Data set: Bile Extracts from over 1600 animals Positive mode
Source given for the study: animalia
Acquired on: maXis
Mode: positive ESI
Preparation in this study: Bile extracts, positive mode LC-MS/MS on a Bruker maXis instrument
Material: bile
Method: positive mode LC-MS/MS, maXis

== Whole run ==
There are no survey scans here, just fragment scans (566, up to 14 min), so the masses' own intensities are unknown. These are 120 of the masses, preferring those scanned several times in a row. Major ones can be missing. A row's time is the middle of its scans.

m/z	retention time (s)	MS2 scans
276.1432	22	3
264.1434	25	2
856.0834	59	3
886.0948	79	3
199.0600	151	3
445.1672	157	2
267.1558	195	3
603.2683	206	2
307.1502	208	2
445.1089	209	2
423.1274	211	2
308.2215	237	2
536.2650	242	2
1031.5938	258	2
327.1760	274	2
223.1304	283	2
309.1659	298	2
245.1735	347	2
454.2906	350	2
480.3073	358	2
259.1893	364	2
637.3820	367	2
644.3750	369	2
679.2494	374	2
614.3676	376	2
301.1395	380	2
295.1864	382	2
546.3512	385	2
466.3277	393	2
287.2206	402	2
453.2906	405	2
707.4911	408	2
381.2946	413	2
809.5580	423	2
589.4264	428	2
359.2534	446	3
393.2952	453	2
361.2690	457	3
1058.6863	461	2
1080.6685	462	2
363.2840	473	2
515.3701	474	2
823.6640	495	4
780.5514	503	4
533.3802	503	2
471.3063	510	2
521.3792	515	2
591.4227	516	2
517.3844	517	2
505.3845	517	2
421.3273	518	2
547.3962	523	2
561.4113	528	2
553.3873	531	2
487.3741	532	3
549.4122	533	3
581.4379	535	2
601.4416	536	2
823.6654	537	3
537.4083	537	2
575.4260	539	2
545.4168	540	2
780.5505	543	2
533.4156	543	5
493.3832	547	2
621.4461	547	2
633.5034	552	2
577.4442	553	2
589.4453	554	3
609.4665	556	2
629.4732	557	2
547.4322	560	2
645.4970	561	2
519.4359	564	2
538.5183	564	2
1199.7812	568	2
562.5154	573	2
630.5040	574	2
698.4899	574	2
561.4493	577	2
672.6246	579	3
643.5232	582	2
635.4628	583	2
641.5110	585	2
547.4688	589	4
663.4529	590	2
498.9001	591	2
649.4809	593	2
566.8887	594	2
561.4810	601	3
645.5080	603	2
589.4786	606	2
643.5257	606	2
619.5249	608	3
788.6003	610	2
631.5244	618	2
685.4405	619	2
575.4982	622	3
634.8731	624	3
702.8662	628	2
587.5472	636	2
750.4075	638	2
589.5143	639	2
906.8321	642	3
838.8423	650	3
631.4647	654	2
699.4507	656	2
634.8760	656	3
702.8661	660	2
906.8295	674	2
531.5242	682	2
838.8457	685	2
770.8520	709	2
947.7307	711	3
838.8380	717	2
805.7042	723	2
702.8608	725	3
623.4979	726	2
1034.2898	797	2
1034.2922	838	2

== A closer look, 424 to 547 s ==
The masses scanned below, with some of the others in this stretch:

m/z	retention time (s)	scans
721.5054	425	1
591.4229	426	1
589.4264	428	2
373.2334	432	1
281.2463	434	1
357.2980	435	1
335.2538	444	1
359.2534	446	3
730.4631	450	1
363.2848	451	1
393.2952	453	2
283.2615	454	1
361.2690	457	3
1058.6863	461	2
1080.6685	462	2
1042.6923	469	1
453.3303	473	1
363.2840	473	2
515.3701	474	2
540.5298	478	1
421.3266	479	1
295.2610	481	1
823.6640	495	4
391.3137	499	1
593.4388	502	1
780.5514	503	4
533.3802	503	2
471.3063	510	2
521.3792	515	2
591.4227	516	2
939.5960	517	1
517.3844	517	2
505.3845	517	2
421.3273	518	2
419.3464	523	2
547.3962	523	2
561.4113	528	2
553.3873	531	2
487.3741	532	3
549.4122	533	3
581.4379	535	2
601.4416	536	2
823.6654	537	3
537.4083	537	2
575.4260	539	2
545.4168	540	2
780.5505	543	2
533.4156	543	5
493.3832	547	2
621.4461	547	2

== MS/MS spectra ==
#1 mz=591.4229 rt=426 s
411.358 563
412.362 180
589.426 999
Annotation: C35H59O7+; most likely C35H58O7 as [M+H]+. No structure assigned. Much of the strong signal is not assigned to this ion.

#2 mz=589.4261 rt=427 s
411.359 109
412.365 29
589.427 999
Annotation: C30H62NaO9+; most likely C30H62O9 as [M+Na]+. No structure assigned. This ion alone may not settle the call.

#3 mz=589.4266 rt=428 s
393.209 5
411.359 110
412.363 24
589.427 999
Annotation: C30H62NaO9+; most likely C30H62O9 as [M+Na]+. No structure assigned. This ion alone may not settle the call.
Peak assignments:
- 589.427 = C30H62NaO9+ precursor
- 393.209 = C16H34NaO9+

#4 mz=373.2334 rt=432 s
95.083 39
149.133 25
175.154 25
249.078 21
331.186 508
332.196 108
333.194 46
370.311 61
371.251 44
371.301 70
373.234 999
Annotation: Losses from the precursor: C3H6 to 331.186. Tentative formulas, best first: C18H33N2O6+, score 0.09.

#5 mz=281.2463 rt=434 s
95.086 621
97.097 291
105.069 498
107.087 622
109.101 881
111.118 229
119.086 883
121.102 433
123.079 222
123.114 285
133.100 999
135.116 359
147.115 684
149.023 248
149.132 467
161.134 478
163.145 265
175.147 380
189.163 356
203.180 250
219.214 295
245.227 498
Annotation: C18H33O2+; most likely C18H32O2 as [M+H]+. No structure assigned.
Peak assignments:
- 245.227 = C18H29+
- 203.180 = C15H23+
- 149.132 = C11H17+
- 147.115 = C11H15+
- 135.116 = C10H15+
- 133.100 = C10H13+
- 123.079 = C8H11O+
- 121.102 = C9H13+
- 119.086 = C9H11+
- 111.118 = C8H15+
- 109.101 = C8H13+
- 105.069 = C8H9+
- 95.086 = C7H11+

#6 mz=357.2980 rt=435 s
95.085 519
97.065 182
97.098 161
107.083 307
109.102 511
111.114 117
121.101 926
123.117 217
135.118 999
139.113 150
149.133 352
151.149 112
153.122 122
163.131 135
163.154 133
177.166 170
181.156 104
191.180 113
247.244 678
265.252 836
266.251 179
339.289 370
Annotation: The ion is C21H41O4+.
Peak assignments:
- 339.289 = C21H39O3+
- 265.252 = C18H33O+
- 191.180 = C14H23+
- 163.131 = C8H19O3+
- 151.149 = C11H19+
- 149.133 = C11H17+
- 139.113 = C9H15O+
- 123.117 = C9H15+
- 121.101 = C9H13+
- 109.102 = C8H13+
- 97.065 = C6H9O+
- 95.085 = C7H11+

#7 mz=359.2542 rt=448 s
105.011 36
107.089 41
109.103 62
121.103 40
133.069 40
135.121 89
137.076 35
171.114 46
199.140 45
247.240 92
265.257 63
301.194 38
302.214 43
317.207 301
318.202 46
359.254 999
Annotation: The ion is C21H36NaO3+. This ion alone may not settle the call.

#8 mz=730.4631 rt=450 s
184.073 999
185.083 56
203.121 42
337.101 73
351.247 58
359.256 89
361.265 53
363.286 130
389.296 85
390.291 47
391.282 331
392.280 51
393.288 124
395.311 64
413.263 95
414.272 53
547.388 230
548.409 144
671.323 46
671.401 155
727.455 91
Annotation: Tentatively the lipid PS 32:3 (C38H68NO10P, [M+H]+).
Peak assignments:
- 547.388 = C33H56O4P+
- 413.263 = C19H42O7P+
- 395.311 = C24H43O4+
- 392.280 = C23H38NO4+
- 391.282 = C24H39O4+
- 363.286 = C23H39O3+
- 359.256 = C23H35O3+
- 184.073 = C5H15NO4P+

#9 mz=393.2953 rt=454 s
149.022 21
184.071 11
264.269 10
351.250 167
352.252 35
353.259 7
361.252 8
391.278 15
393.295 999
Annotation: Losses from the precursor: C3H6 to 351.250. Tentative formulas, best first: C19H41N2O6+, score 0.42.

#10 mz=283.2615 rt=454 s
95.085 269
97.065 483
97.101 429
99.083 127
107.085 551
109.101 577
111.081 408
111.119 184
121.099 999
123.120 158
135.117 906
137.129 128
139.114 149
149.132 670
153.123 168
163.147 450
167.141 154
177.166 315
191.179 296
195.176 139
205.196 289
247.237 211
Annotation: C18H35O2+; most likely C18H34O2 as [M+H]+. No structure assigned.
Peak assignments:
- 205.196 = C15H25+
- 167.141 = C11H19O+
- 149.132 = C11H17+
- 135.117 = C10H15+
- 111.081 = C7H11O+
- 109.101 = C8H13+
- 107.085 = C8H11+
- 97.101 = C7H13+
- 97.065 = C6H9O+
- 95.085 = C7H11+

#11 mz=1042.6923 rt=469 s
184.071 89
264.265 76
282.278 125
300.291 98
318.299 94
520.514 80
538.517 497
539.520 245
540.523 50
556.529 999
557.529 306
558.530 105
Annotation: Tentative composition C52H100NO19+. Much of the strong signal is not assigned to this ion.

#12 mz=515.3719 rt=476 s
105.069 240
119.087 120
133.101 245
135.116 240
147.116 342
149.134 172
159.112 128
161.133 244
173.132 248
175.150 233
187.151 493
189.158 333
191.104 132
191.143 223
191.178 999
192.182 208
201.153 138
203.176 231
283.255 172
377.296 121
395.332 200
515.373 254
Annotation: C32H51O5+; most likely C32H50O5 as [M+H]+. No structure assigned.
Peak assignments:
- 395.332 = C28H43O+
- 191.178 = C14H23+
- 191.143 = C13H19O+
- 173.132 = C13H17+
- 161.133 = C12H17+
- 147.116 = C11H15+
- 135.116 = C10H15+
- 133.101 = C10H13+
- 105.069 = C8H9+
Chance of each structure for C32H50O5 [M+H]+:
- COC(=O)C12CCC(C(C)=O)C1C1CCC3C4(C)CCC(OC(C)=O)C(C)(C)C4CCC3(C)C1(C)CC2: 12%
- something else: 88%

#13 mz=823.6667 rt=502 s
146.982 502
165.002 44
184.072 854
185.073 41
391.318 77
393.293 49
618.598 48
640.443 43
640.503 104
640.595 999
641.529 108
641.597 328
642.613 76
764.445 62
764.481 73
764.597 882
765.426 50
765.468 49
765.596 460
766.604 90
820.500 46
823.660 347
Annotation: C46H93N2NaO6P+; most likely C46H93N2O6P as [M+Na]+. No structure assigned.
Peak assignments:
- 823.660 = C46H93N2NaO6P+ precursor
- 766.604 = C43H86NNaO6P+
- 764.597 = C43H84NNaO6P+
- 146.982 = C2H5NaO4P+

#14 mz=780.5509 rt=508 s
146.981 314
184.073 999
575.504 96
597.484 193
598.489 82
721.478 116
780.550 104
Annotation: Tentative composition C42H80NNaO8P+.
Peak assignments:
- 780.550 = C42H80NNaO8P+ precursor
- 721.478 = C39H71NaO8P+
- 146.981 = C2H5NaO4P+

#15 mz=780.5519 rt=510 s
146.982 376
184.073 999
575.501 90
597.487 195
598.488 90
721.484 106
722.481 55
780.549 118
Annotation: Tentative composition C42H80NNaO8P+.
Peak assignments:
- 780.549 = C42H80NNaO8P+ precursor
- 146.982 = C2H5NaO4P+

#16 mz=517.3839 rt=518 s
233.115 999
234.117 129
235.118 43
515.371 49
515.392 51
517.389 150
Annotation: C30H54NaO5+; most likely C30H54O5 as [M+Na]+. No structure assigned. A better scan would help confirm this.

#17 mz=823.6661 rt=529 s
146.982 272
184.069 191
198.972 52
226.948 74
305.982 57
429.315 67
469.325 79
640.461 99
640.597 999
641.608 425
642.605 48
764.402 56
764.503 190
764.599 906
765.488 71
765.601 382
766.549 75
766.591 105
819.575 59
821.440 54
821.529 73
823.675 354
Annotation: C46H93N2NaO6P+; most likely C46H93N2O6P as [M+Na]+. No structure assigned.
Peak assignments:
- 640.461 = C34H68NNaO6P+

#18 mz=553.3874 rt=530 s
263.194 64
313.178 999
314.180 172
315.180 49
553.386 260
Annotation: C30H58NaO5S+; most likely C30H58O5S as [M+Na]+. No structure assigned.
Peak assignments:
- 553.386 = C30H58NaO5S+ precursor
- 313.178 = C15H30NaO3S+
Chance of each structure for C30H58O5S [M+Na]+:
- Didodecyl 3,3'-sulphinylbispropionate, CCCCCCCCCCCCOC(=O)CC[S+]([O-])CCC(=O)OCCCCCCCCCCCC: 37%
- something else: 63%

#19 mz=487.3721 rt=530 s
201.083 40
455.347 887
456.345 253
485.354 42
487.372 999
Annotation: Losses from the precursor: CH4O to 455.347. Tentative formulas, best first: C26H51N2O6+, score 0.10.

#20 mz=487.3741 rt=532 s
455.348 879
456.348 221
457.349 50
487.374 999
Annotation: Tentative composition C31H51O4+. A better scan would help confirm this.
Peak assignments:
- 487.374 = C31H51O4+ precursor
- 455.348 = C30H47O3+

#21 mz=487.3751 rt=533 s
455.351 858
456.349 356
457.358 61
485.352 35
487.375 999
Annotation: Tentative composition C31H51O4+. A better scan would help confirm this.
Peak assignments:
- 487.375 = C31H51O4+ precursor
- 455.351 = C30H47O3+

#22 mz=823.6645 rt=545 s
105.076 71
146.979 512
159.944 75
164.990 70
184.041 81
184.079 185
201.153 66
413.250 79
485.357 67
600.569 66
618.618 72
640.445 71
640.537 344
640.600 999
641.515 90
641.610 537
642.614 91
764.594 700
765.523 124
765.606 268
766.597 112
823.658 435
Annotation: C46H93N2NaO6P+; most likely C46H93N2O6P as [M+Na]+. No structure assigned. Likely class: Sphingolipids.
Peak assignments:
- 823.658 = C46H93N2NaO6P+ precursor
- 765.606 = C44H87NaO6P+
- 764.594 = C43H84NNaO6P+
- 413.250 = C19H39N2NaO4P+

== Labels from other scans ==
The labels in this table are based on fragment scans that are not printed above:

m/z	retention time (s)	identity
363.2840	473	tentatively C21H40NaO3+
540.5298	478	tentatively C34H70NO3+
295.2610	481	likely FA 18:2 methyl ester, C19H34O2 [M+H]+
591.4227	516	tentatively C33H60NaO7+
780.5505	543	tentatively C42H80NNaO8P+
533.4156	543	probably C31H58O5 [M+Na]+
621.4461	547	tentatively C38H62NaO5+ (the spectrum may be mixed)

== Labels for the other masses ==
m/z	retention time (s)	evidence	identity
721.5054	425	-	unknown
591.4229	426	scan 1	probably C35H58O7 [M+H]+ (the spectrum may be mixed)
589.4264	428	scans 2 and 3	probably C30H62O9 [M+Na]+
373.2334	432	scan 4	unknown
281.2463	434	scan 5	probably C18H32O2 [M+H]+
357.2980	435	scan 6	C21H41O4+
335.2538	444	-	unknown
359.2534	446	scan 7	probably C21H36NaO3+
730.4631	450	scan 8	tentatively PS 32:3, C38H68NO10P [M+H]+
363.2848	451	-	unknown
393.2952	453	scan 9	unknown
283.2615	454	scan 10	probably C18H34O2 [M+H]+
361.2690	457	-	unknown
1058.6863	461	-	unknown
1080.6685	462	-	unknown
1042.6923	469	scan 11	tentatively C52H100NO19+ (the spectrum may be mixed)
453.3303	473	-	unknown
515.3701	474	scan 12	probably C32H50O5 [M+H]+
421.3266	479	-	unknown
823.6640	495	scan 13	probably C46H93N2O6P [M+Na]+
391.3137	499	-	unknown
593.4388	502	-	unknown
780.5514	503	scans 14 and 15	tentatively C42H80NNaO8P+
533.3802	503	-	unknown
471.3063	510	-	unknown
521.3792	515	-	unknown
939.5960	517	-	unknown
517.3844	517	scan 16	probably C30H54O5 [M+Na]+
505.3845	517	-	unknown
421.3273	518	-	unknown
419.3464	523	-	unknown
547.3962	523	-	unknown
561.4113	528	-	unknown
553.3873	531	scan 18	probably C30H58O5S [M+Na]+
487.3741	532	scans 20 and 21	tentatively C31H51O4+
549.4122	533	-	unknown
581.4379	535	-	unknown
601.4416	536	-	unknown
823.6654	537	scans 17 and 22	probably C46H93N2O6P [M+Na]+
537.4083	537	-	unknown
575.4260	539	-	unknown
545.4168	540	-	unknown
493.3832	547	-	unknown